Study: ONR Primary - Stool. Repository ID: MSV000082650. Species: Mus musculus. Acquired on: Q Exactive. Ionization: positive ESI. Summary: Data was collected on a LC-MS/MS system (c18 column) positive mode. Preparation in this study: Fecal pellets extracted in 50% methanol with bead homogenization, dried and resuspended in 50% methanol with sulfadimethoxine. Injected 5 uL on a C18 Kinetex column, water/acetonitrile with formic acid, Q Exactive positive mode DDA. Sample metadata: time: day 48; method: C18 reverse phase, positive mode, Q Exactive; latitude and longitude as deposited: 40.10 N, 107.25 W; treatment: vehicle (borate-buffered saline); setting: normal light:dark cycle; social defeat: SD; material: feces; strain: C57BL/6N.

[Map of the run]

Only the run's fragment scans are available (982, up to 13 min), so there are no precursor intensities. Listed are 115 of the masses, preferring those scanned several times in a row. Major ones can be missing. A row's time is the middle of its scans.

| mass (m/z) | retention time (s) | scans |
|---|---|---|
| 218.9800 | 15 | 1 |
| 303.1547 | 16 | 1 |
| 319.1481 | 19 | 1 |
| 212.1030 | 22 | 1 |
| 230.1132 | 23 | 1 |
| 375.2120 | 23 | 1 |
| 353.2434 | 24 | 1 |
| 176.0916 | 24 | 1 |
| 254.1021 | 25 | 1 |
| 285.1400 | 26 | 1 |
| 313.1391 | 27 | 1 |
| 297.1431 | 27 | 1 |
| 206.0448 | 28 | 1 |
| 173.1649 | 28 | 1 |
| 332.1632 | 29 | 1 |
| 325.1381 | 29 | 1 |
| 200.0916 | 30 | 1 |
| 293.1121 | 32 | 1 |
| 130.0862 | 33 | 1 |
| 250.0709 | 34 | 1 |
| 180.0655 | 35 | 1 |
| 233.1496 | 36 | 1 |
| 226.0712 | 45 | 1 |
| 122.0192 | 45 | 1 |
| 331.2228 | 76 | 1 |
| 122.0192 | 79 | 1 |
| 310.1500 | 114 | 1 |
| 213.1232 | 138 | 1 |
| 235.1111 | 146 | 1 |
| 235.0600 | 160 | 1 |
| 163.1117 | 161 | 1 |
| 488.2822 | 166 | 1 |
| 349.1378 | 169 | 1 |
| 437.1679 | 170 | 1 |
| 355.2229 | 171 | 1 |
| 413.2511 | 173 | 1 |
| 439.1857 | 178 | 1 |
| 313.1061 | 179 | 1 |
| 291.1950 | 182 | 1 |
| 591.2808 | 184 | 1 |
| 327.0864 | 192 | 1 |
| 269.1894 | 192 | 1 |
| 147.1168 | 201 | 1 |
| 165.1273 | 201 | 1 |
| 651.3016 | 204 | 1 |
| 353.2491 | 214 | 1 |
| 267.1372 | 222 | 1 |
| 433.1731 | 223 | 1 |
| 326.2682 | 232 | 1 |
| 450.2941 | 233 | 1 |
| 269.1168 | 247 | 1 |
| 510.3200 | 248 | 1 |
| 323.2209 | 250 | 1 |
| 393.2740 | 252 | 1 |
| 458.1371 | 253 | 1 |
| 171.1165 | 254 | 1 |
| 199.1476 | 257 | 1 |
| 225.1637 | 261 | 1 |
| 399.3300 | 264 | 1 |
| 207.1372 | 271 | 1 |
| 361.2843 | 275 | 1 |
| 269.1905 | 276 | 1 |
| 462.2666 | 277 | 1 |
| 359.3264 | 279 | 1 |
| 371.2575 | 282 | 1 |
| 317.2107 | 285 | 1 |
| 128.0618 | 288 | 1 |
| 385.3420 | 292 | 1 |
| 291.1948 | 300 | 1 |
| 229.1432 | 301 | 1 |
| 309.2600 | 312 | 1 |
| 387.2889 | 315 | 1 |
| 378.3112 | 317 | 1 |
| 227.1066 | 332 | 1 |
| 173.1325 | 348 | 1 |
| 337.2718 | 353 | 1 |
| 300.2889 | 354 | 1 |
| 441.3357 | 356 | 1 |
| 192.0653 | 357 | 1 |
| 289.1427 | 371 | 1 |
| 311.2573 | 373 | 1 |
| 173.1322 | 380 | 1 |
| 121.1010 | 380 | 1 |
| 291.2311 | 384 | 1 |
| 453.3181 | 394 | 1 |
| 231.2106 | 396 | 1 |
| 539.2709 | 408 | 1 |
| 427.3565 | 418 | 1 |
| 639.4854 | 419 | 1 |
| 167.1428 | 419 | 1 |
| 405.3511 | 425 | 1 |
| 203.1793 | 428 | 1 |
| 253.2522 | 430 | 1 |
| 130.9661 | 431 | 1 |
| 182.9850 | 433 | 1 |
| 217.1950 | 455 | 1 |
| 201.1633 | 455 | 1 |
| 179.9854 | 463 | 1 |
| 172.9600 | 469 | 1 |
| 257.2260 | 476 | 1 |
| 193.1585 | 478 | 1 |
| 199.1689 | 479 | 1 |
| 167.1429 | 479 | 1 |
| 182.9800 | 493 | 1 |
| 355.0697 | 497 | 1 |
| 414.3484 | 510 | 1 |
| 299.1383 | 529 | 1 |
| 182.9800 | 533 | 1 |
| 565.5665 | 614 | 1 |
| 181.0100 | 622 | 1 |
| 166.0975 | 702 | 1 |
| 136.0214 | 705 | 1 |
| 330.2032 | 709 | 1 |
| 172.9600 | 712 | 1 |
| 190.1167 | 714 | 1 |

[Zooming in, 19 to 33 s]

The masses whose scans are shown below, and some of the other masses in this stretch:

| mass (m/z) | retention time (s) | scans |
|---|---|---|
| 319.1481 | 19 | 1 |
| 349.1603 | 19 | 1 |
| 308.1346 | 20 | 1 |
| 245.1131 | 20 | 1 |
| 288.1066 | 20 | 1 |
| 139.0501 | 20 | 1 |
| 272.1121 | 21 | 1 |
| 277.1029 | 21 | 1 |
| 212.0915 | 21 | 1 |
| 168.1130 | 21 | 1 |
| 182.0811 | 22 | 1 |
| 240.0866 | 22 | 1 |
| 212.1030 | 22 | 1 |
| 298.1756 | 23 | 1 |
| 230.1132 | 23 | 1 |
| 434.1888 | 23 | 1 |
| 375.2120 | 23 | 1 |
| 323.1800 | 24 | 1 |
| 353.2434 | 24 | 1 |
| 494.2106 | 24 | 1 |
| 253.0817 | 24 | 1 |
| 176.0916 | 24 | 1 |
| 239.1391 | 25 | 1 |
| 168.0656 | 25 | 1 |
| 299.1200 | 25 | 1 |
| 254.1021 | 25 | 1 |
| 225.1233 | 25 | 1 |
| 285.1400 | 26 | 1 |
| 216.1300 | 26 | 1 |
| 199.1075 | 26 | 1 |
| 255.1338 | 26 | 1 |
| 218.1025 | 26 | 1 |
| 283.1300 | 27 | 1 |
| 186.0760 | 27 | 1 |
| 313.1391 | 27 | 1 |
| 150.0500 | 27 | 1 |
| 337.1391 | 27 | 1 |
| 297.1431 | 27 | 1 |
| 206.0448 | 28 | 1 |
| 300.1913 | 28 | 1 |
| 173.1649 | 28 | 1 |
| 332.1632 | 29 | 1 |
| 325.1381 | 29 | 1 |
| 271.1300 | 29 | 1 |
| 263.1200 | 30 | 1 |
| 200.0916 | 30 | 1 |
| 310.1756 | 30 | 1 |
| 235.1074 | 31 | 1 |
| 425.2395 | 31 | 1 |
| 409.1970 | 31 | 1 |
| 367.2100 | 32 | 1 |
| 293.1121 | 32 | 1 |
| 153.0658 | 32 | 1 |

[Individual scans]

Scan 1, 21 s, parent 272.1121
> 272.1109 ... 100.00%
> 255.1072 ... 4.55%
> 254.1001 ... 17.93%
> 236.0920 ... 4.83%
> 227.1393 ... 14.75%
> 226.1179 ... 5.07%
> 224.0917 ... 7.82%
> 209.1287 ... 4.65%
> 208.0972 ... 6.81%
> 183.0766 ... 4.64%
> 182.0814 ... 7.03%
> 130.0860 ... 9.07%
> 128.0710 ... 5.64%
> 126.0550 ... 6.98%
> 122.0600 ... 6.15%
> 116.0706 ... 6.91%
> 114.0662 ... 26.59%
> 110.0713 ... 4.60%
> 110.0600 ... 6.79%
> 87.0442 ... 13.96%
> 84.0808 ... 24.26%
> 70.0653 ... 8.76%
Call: Losses from the precursor: 2 H2O to 236.0920, CH2O2 + H2O to 208.0972, C6H10O4 to 126.0550, C6H10O5 to 110.0600. Low-mass fragments fit 130.0860 C6H12NO2+, 128.0710 C6H10NO2+, 126.0550 C6H8NO2+, 122.0600 C7H8NO+, 116.0706 C5H10NO2+, 114.0662 C4H8N3O+, 110.0713 C5H8N3+, 110.0600 C6H8NO+, 87.0442 C4H7O2+, 84.0808 C5H10N+, 70.0653 C4H8N+. Commonly read as 110.0713 (histidine immonium), 84.0808 (lysine or pipecolate immonium), 70.0653 (proline immonium), though other structures fit. No confident formula. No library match.

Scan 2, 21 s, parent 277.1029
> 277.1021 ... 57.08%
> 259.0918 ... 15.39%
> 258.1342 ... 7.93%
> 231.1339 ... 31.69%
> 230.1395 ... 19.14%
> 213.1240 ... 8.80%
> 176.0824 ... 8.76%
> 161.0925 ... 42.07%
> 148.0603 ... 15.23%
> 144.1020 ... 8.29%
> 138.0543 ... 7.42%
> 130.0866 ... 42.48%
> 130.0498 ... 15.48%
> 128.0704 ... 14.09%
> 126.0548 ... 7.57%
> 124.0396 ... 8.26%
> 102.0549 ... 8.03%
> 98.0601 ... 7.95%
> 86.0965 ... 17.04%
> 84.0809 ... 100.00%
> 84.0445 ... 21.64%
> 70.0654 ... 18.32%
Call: Likely formula C10H16N2O7 ([M+H]+, ion C10H17N2O7+). Estimated probability 0.94. Class: Carboxylic acids and derivatives.
Annotated peaks:
- 277.1021 precursor
- 259.0918 C10H15N2O6+ loss of H2O
- 161.0925 C6H13N2O3+
- 148.0603 C5H10NO4+
- 144.1020 C7H14NO2+
- 138.0543 C7H8NO2+
- 130.0866 C6H12NO2+
- 130.0498 C5H8NO3+
- 128.0704 C6H10NO2+
- 126.0548 C6H8NO2+
- 124.0396 C6H6NO2+
- 102.0549 C4H8NO2+
- 98.0601 C5H8NO+
- 86.0965 C5H12N+
- 84.0809 C5H10N+
- 84.0445 C4H6NO+
- 70.0654 C4H8N+
Ranked candidates for C10H16N2O7 [M+H]+:
- 0.11 .gamma.-Glutamyl-L-glutamic Acid, NC(CCC(=O)NC(CCC(=O)O)C(=O)O)C(=O)O
- 0.06 Glu-glu, NC(CCC(=O)O)C(=O)NC(CCC(=O)O)C(=O)O
- 0.83 not listed

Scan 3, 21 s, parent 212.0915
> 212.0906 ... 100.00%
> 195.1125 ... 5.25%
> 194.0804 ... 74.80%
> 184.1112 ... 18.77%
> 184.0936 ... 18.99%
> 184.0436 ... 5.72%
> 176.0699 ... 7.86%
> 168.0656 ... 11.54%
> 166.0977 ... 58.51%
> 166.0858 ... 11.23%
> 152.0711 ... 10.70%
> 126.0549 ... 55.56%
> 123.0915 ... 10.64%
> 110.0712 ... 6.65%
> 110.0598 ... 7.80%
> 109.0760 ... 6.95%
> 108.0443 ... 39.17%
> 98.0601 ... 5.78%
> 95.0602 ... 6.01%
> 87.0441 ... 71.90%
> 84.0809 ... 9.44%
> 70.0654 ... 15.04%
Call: Likely formula C10H13NO4 ([M+H]+, ion C10H14NO4+). Estimated probability 0.79.
Annotated peaks:
- 212.0906 precursor
- 194.0804 C10H12NO3+ loss of H2O
- 176.0699 C10H10NO2+ loss of 2 H2O
- 168.0656 C8H10NO3+ loss of C2H4O
- 166.0858 C9H12NO2+ loss of CH2O2
- 152.0711 C8H10NO2+ loss of C2H4O2
- 126.0549 C6H8NO2+ loss of C4H6O2
- 110.0598 C6H8NO+
- 108.0443 C6H6NO+
- 98.0601 C5H8NO+
- 87.0441 C4H7O2+
- 84.0809 C5H10N+
- 70.0654 C4H8N+
Ranked candidates for C10H13NO4 [M+H]+:
- 0.14 4-[2-formyl-5-(hydroxymethyl)pyrrol-1-yl]butanoic acid, O=Cc1ccc(CO)n1CCCC(=O)O
- 0.86 not listed

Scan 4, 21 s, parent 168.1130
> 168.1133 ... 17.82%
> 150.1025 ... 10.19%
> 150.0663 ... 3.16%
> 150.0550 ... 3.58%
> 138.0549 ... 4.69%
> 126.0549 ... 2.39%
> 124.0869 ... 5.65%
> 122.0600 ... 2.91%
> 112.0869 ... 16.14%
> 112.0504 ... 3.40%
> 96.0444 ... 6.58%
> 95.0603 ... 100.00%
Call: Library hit: CCC(=O)NCCc1c[nH]cn1; C8H13N3O; [M+H]+. Isomers are not excluded.
Annotated peaks:
- 168.1133 precursor
- 150.1025 C8H12N3+ loss of H2O
- 124.0869 C6H10N3+ loss of C2H4O
- 122.0600 C7H8NO+ loss of CH6N2
- 112.0869 C5H10N3+ (piece *NCCc1c[nH]cn1)
- 112.0504 C4H6N3O+ loss of C4H8
- 96.0444 C5H6NO+ loss of C3H8N2
- 95.0603 C5H7N2+ (piece *CCc1c[nH]cn1)

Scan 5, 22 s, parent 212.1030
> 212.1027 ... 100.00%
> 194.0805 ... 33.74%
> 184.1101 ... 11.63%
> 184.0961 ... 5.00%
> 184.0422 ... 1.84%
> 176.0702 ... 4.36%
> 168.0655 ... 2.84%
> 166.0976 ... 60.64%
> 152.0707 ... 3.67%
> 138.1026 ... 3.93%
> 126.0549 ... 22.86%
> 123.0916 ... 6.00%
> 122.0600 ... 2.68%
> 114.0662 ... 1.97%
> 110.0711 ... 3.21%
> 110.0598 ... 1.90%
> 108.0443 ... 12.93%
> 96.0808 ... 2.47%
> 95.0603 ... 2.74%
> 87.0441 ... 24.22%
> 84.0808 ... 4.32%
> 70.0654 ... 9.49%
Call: Tentative composition C9H14N3O3+. Estimated probability 0.78.
Annotated peaks:
- 212.1027 precursor
- 168.0655 C8H10NO3+ loss of CH4N2
- 166.0976 C8H12N3O+ loss of CH2O2
- 152.0707 C8H10NO2+ loss of CH4N2O
- 138.1026 C7H12N3+ loss of C2H2O3
- 126.0549 C6H8NO2+ loss of C3H6N2O
- 123.0916 C7H11N2+ loss of C2H3NO3
- 122.0600 C7H8NO+ loss of C2H6N2O2
- 110.0711 C5H8N3+
- 108.0443 C6H6NO+
- 96.0808 C6H10N+
- 95.0603 C5H7N2+
- 87.0441 C4H7O2+
- 84.0808 C5H10N+
- 70.0654 C4H8N+

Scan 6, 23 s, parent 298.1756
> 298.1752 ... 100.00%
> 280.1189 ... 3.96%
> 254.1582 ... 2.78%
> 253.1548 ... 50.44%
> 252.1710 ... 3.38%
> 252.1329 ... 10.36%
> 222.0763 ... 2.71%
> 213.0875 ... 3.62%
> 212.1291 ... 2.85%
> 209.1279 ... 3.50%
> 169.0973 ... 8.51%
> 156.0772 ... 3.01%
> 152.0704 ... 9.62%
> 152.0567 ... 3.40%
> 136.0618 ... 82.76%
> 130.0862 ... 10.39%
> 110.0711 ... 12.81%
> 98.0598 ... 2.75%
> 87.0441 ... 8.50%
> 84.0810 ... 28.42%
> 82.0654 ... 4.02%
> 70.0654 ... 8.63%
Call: Tentative composition C14H24N3O4+. Estimated probability 0.50.
Annotated peaks:
- 298.1752 precursor
- 253.1548 C13H21N2O3+ loss of CH3NO
- 252.1710 C13H22N3O2+ loss of CH2O2
- 213.0875 C9H13N2O4+ loss of C5H11N
- 209.1279 C11H17N2O2+ loss of C3H7NO2
- 169.0973 C8H13N2O2+
- 152.0704 C8H10NO2+
- 130.0862 C6H12NO2+
- 110.0711 C5H8N3+
- 87.0441 C4H7O2+
- 84.0810 C5H10N+
- 82.0654 C5H8N+
- 70.0654 C4H8N+

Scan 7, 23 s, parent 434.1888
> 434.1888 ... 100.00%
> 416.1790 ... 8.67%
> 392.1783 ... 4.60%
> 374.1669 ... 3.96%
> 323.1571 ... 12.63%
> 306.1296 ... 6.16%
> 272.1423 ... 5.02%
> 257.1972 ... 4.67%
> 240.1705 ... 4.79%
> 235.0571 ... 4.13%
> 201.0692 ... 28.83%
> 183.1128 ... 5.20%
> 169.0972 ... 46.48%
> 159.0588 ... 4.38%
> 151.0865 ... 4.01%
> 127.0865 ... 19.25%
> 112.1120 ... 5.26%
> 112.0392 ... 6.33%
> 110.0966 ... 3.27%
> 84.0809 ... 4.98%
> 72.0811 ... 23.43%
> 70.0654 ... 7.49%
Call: Likely formula C17H31N5O4S2 ([M+H]+, ion C17H32N5O4S2+). Estimated probability 0.87.
Annotated peaks:
- 434.1888 precursor
- 416.1790 C17H30N5O3S2+ loss of H2O
- 392.1783 C15H30N5O3S2+ loss of C2H2O
- 374.1669 C15H28N5O2S2+ loss of C2H4O2
- 323.1571 C12H27N4O2S2+
- 306.1296 C12H24N3O2S2+
- 272.1423 C12H22N3O2S+
- 257.1972 C12H25N4O2+
- 240.1705 C12H22N3O2+
- 183.1128 C9H15N2O2+
- 169.0972 C8H13N2O2+
- 159.0588 C6H11N2OS+
- 151.0865 C8H11N2O+
- 127.0865 C6H11N2O+
- 112.1120 C7H14N+
- 112.0392 C5H6NO2+
- 110.0966 C7H12N+
- 84.0809 C5H10N+
- 72.0811 C4H10N+
- 70.0654 C4H8N+

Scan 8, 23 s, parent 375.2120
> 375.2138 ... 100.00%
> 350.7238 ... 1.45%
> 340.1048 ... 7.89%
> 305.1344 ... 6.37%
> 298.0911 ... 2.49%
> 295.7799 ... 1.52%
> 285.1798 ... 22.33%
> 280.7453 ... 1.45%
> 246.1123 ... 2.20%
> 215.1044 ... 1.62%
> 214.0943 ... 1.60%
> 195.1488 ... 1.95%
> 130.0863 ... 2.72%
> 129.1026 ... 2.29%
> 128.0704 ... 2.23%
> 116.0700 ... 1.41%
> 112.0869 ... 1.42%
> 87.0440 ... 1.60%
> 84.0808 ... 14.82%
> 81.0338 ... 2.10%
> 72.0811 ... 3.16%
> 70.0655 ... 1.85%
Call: Low-mass fragments fit 130.0863 C6H12NO2+, 129.1026 C6H13N2O+, 128.0704 C6H10NO2+, 116.0700 C5H10NO2+, 112.0869 C5H10N3+, 87.0440 C4H7O2+, 84.0808 C5H10N+, 81.0338 C5H5O+, 72.0811 C4H10N+, 70.0655 C4H8N+. Commonly read as 84.0808 (lysine or pipecolate immonium), though other structures fit. No confident formula. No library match.

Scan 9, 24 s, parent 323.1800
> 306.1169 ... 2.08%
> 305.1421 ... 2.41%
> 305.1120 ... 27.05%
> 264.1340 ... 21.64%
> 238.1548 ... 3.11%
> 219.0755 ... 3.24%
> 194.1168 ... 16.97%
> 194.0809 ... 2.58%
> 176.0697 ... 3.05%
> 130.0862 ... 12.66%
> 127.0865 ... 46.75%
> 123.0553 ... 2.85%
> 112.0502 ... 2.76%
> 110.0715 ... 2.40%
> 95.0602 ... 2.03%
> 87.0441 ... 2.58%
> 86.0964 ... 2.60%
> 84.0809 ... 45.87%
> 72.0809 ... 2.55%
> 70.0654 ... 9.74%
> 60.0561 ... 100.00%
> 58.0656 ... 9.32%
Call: Low-mass fragments fit 130.0862 C6H12NO2+, 127.0865 C6H11N2O+, 84.0809 C5H10N+, 70.0654 C4H8N+, 58.0656 C3H8N+. Commonly read as 84.0809 (lysine or pipecolate immonium), though other structures fit. No confident formula. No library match.

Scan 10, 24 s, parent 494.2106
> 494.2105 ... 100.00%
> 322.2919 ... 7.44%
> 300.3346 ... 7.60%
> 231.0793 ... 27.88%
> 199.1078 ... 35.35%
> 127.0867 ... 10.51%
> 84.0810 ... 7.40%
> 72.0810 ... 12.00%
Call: Low-mass fragments fit 127.0867 C6H11N2O+, 84.0810 C5H10N+, 72.0810 C4H10N+. Commonly read as 84.0810 (lysine or pipecolate immonium), though other structures fit. Tentative formulas, best first: C27H32N3O4S+, score 0.15. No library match.

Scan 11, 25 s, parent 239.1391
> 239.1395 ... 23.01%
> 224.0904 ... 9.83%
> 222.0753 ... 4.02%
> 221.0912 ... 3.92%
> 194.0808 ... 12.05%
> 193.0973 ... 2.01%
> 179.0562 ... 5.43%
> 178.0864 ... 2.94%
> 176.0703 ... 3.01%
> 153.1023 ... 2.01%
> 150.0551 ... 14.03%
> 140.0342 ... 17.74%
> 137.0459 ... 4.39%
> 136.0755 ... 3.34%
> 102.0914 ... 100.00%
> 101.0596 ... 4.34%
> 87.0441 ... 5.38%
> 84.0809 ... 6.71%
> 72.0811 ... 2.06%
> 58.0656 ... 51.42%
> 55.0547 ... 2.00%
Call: Likely formula C12H18N2O3 ([M+H]+, ion C12H19N2O3+). A better scan would help confirm this. Estimated probability 0.81.
Annotated peaks:
- 239.1395 precursor
- 194.0808 C10H12NO3+ loss of C2H7N
- 150.0551 C8H8NO2+ loss of C4H11NO
- 140.0342 C6H6NO3+ loss of C6H13N
- 102.0914 C5H12NO+
- 101.0596 C5H9O2+
- 87.0441 C4H7O2+
- 84.0809 C5H10N+
- 58.0656 C3H8N+

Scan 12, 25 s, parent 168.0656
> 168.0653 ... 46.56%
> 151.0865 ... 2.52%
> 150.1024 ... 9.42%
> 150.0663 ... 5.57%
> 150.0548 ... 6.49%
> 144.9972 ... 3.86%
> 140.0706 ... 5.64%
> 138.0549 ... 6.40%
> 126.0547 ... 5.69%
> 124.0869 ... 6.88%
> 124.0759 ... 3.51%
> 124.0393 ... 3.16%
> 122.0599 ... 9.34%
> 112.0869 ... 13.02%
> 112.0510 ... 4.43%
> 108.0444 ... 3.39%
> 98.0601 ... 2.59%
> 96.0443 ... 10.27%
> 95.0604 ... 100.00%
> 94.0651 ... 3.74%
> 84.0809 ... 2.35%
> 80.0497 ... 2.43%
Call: Tentative composition C8H10NO3+.

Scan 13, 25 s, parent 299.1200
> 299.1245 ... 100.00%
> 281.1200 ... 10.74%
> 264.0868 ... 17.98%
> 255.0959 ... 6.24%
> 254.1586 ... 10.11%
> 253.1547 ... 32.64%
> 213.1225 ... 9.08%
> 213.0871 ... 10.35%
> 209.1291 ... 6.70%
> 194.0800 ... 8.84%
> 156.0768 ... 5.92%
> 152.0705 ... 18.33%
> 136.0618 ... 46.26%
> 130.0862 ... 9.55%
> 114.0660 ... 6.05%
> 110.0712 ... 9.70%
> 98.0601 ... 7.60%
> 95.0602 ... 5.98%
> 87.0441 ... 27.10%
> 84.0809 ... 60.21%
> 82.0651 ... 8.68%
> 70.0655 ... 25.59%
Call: Low-mass fragments fit 136.0618 C5H6N5+, 130.0862 C6H12NO2+, 98.0601 C5H8NO+, 95.0602 C5H7N2+, 87.0441 C4H7O2+, 84.0809 C5H10N+, 82.0651 C5H8N+, 70.0655 C4H8N+. Commonly read as 136.0618 (protonated adenine), 84.0809 (lysine or pipecolate immonium), 70.0655 (proline immonium), though other structures fit. No confident formula. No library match.

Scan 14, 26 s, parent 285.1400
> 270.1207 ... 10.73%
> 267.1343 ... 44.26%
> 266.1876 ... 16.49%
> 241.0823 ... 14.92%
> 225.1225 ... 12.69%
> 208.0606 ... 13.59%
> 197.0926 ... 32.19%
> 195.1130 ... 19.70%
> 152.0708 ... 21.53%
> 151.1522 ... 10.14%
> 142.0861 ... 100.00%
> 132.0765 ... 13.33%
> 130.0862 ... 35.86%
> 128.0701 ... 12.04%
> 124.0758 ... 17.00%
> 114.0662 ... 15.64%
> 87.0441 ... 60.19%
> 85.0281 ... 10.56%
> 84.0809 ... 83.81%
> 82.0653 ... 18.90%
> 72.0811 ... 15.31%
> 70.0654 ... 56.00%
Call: Low-mass fragments fit 152.0708 C8H10NO2+, 142.0861 C7H12NO2+, 124.0758 C7H10NO+, 85.0281 C4H5O2+, 84.0809 C5H10N+, 82.0653 C5H8N+, 72.0811 C4H10N+, 70.0654 C4H8N+. Commonly read as 84.0809 (lysine or pipecolate immonium), 70.0654 (proline immonium), though other structures fit. No confident formula. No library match.

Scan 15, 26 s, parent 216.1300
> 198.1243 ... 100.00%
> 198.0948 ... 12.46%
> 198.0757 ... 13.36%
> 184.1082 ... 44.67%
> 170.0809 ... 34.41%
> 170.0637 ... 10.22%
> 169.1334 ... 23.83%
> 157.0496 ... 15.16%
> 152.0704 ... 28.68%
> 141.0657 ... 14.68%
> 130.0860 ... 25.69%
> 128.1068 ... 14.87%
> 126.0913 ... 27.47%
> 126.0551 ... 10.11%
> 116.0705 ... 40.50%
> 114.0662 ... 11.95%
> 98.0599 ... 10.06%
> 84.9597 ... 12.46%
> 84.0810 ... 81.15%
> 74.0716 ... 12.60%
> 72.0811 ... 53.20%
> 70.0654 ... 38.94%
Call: Low-mass fragments fit 169.1334 C9H17N2O+, 74.0716 C2H8N3+. No confident formula. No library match.

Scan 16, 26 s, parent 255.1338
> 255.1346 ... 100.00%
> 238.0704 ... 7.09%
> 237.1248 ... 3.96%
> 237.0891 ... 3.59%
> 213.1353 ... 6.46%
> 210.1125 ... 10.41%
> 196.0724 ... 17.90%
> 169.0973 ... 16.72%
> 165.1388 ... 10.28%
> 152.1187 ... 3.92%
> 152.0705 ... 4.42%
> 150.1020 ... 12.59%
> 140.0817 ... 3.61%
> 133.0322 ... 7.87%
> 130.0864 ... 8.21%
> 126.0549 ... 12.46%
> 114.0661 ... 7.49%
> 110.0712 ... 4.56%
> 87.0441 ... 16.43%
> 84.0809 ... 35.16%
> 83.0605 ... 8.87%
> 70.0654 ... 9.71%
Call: Likely formula C12H18N2O4 ([M+H]+, ion C12H19N2O4+). Estimated probability 0.73.
Annotated peaks:
- 255.1346 precursor
- 210.1125 C11H16NO3+ loss of CH3NO
- 196.0724 C10H12O4+•
- 169.0973 C8H13N2O2+ loss of C4H6O2
- 165.1388 C10H17N2+ loss of C2H2O4
- 152.0705 C8H10NO2+
- 130.0864 C6H12NO2+
- 126.0549 C6H8NO2+
- 87.0441 C4H7O2+
- 84.0809 C5H10N+
- 83.0605 C4H7N2+
- 70.0654 C4H8N+
Ranked candidates for C12H18N2O4 [M+H]+:
- 0.14 Pyridosine, Cc1cc(=O)c(O)cn1CCCCC(N)C(=O)O
- 0.86 not listed

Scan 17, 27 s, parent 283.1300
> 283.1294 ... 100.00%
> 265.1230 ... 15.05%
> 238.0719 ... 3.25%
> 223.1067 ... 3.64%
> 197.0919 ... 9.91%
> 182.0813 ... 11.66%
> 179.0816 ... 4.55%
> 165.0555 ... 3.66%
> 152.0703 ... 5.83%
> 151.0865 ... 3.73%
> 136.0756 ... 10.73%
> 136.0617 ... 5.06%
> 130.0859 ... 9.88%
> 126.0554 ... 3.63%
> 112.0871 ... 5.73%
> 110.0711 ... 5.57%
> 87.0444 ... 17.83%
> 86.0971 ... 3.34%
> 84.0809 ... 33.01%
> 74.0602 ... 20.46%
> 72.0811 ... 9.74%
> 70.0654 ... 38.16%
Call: Low-mass fragments fit 152.0703 C8H10NO2+, 151.0865 C8H11N2O+, 136.0756 C8H10NO+, 136.0617 C5H6N5+, 126.0554 C6H8NO2+, 112.0871 C5H10N3+, 110.0711 C5H8N3+, 87.0444 C4H7O2+, 84.0809 C5H10N+, 74.0602 C3H8NO+, 72.0811 C4H10N+, 70.0654 C4H8N+. Commonly read as 136.0756 (tyrosine immonium), 84.0809 (lysine or pipecolate immonium), 70.0654 (proline immonium), though other structures fit. Tentative formulas, best first: C14H15N6O+, score 0.19. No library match.

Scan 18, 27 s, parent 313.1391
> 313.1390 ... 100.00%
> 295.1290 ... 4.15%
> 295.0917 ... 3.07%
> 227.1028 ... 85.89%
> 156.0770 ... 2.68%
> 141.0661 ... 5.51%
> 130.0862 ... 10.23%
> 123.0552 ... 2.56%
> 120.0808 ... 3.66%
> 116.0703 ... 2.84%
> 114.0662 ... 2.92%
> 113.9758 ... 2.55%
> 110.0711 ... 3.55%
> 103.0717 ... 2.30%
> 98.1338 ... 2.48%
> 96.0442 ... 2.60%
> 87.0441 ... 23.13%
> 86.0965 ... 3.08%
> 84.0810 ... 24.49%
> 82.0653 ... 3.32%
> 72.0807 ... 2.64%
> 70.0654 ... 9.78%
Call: Tentative composition C14H21N2O6+. Estimated probability 0.64.
Annotated peaks:
- 313.1390 precursor
- 295.1290 C14H19N2O5+ loss of H2O
- 227.1028 C10H15N2O4+ loss of C4H6O2
- 141.0661 C6H9N2O2+
- 130.0862 C6H12NO2+
- 120.0808 C8H10N+
- 87.0441 C4H7O2+
- 84.0810 C5H10N+
- 70.0654 C4H8N+

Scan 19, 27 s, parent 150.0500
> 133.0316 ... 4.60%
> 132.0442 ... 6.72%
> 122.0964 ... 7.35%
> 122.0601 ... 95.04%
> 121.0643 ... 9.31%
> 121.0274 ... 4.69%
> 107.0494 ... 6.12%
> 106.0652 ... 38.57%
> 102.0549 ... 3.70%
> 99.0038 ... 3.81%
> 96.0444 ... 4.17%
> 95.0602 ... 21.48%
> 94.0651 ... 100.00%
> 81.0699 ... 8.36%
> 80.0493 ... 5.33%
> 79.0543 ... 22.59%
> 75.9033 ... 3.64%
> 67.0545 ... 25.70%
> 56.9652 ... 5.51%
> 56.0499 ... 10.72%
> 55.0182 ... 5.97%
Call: Low-mass fragments fit 79.0543 C6H7+. No confident formula. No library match.

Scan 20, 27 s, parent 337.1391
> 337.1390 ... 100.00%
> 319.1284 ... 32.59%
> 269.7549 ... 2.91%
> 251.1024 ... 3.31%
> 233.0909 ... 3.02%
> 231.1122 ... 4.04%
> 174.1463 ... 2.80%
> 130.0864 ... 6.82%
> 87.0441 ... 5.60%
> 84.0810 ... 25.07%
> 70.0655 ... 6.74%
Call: Best formula C16H20N2O6 as [M+H]+; not identified further.
Annotated peaks:
- 337.1390 precursor
- 319.1284 C16H19N2O5+ loss of H2O
- 251.1024 C12H15N2O4+ loss of C4H6O2
- 231.1122 C13H15N2O2+
- 130.0864 C6H12NO2+
- 87.0441 C4H7O2+
- 84.0810 C5H10N+
- 70.0655 C4H8N+

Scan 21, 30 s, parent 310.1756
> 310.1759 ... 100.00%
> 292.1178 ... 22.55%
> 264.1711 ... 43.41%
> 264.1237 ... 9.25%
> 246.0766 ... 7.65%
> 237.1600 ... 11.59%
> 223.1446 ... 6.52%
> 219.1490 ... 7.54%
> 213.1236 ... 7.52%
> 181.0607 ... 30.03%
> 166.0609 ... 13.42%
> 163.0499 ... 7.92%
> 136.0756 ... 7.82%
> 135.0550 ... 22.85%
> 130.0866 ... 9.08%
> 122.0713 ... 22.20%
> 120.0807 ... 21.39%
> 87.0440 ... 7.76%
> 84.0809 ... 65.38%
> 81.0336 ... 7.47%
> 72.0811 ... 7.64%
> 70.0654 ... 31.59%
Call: The ion is C15H24N3O4+. Estimated probability 0.99.
Annotated peaks:
- 310.1759 precursor
- 264.1711 C14H22N3O2+ loss of CH2O2
- 264.1237 C14H18NO4+ loss of CH6N2
- 237.1600 C13H21N2O2+ loss of C2H3NO2
- 223.1446 C12H19N2O2+ loss of C3H5NO2
- 219.1490 C13H19N2O+ loss of C2H5NO3
- 213.1236 C10H17N2O3+ loss of C5H7NO
- 181.0607 C8H9N2O3+
- 166.0609 C7H8N3O2+
- 163.0499 C8H7N2O2+
- 136.0756 C8H10NO+
- 135.0550 C7H7N2O+
- 130.0866 C6H12NO2+
- 122.0713 C6H8N3+
- 120.0807 C8H10N+
- 87.0440 C4H7O2+
- 84.0809 C5H10N+
- 81.0336 C5H5O+
- 72.0811 C4H10N+
- 70.0654 C4H8N+
Ranked candidates for C15H23N3O4 [M+H]+:
- 0.31 Pro-Pro-Pro, O=C(O)C1CCCN1C(=O)C1CCCN1C(=O)C1CCCN1
- 0.04 tyrosyllysine, NCCCCC(NC(=O)C(N)Cc1ccc(O)cc1)C(=O)O
- 0.03 H-Lys-Tyr-OH, NCCCCC(N)C(=O)NC(Cc1ccc(O)cc1)C(=O)O
- 0.62 not listed

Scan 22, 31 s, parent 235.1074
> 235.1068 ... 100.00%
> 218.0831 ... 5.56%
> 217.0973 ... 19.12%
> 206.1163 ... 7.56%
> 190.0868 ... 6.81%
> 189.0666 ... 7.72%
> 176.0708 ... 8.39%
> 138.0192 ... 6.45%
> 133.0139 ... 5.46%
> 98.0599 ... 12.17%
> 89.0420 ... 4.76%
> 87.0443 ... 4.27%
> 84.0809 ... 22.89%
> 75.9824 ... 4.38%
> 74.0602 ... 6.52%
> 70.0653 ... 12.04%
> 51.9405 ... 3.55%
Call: The ion is C12H15N2O3+. Estimated probability 0.98.
Annotated peaks:
- 235.1068 precursor
- 217.0973 C12H13N2O2+ loss of H2O
- 190.0868 C11H12NO2+ loss of CH3NO
- 189.0666 C10H9N2O2+ loss of C2H6O
- 176.0708 C10H10NO2+ loss of C2H5NO
- 138.0192 C6H4NO3+ loss of C6H11N
- 98.0599 C5H8NO+
- 87.0443 C4H7O2+
- 84.0809 C5H10N+
- 74.0602 C3H8NO+
- 70.0653 C4H8N+

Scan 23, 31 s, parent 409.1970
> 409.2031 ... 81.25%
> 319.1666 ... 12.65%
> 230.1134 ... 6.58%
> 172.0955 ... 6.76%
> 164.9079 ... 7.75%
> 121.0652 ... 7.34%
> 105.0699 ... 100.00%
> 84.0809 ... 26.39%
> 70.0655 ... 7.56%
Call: Low-mass fragments fit 121.0652 C8H9O+, 105.0699 C8H9+, 84.0809 C5H10N+, 70.0655 C4H8N+. Commonly read as 84.0809 (lysine or pipecolate immonium), though other structures fit. No confident formula. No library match.

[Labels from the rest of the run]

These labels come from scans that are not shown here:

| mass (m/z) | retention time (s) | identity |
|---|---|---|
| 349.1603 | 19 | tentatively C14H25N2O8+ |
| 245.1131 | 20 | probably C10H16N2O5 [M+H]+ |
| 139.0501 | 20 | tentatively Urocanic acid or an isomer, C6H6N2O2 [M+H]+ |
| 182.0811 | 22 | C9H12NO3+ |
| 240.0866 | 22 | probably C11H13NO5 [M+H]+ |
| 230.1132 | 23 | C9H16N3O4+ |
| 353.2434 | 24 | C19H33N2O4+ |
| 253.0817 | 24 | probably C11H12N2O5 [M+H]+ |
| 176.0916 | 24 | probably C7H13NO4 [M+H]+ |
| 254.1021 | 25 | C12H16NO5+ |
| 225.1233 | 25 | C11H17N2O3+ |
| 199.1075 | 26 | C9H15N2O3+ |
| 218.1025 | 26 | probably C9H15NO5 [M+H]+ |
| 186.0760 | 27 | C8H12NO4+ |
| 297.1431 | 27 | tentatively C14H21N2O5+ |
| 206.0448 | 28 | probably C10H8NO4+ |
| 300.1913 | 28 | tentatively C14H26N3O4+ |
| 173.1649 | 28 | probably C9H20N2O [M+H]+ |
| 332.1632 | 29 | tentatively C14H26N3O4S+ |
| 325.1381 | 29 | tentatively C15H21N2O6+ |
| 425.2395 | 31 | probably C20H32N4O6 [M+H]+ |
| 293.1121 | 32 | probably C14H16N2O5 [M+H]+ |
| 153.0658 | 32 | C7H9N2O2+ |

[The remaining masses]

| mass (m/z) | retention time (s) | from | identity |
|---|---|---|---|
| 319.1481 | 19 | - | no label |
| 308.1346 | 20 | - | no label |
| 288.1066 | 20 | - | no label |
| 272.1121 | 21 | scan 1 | no label |
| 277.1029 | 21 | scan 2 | probably C10H16N2O7 [M+H]+ |
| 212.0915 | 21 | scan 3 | probably C10H13NO4 [M+H]+ |
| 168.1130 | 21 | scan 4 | putatively CCC(=O)NCCc1c[nH]cn1, C8H13N3O [M+H]+ |
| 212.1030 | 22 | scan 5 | tentatively C9H14N3O3+ |
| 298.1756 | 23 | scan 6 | tentatively C14H24N3O4+ |
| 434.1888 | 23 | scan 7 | probably C17H31N5O4S2 [M+H]+ |
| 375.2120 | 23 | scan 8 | no label |
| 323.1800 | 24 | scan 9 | no label |
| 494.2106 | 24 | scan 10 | no label |
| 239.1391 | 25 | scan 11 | probably C12H18N2O3 [M+H]+ |
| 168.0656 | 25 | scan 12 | tentatively C8H10NO3+ |
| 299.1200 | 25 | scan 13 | no label |
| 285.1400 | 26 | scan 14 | no label |
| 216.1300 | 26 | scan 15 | no label |
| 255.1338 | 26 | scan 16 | probably C12H18N2O4 [M+H]+ |
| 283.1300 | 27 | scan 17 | no label |
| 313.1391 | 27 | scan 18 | tentatively C14H21N2O6+ |
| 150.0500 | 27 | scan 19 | no label |
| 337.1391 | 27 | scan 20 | probably C16H20N2O6 [M+H]+ |
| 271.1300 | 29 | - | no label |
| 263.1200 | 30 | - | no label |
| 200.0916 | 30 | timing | probably [M+H-H2O]+ of the molecule that gives 218.1025 (C9H15NO5) |
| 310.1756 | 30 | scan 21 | C15H24N3O4+ |
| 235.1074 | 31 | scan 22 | C12H15N2O3+ |
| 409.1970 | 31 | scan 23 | no label |
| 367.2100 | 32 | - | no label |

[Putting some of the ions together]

- At 26 s, 2 masses probably come from one molecule, C9H15NO5: 218.1025 [M+H]+ and 200.0916 [M+H-H2O]+.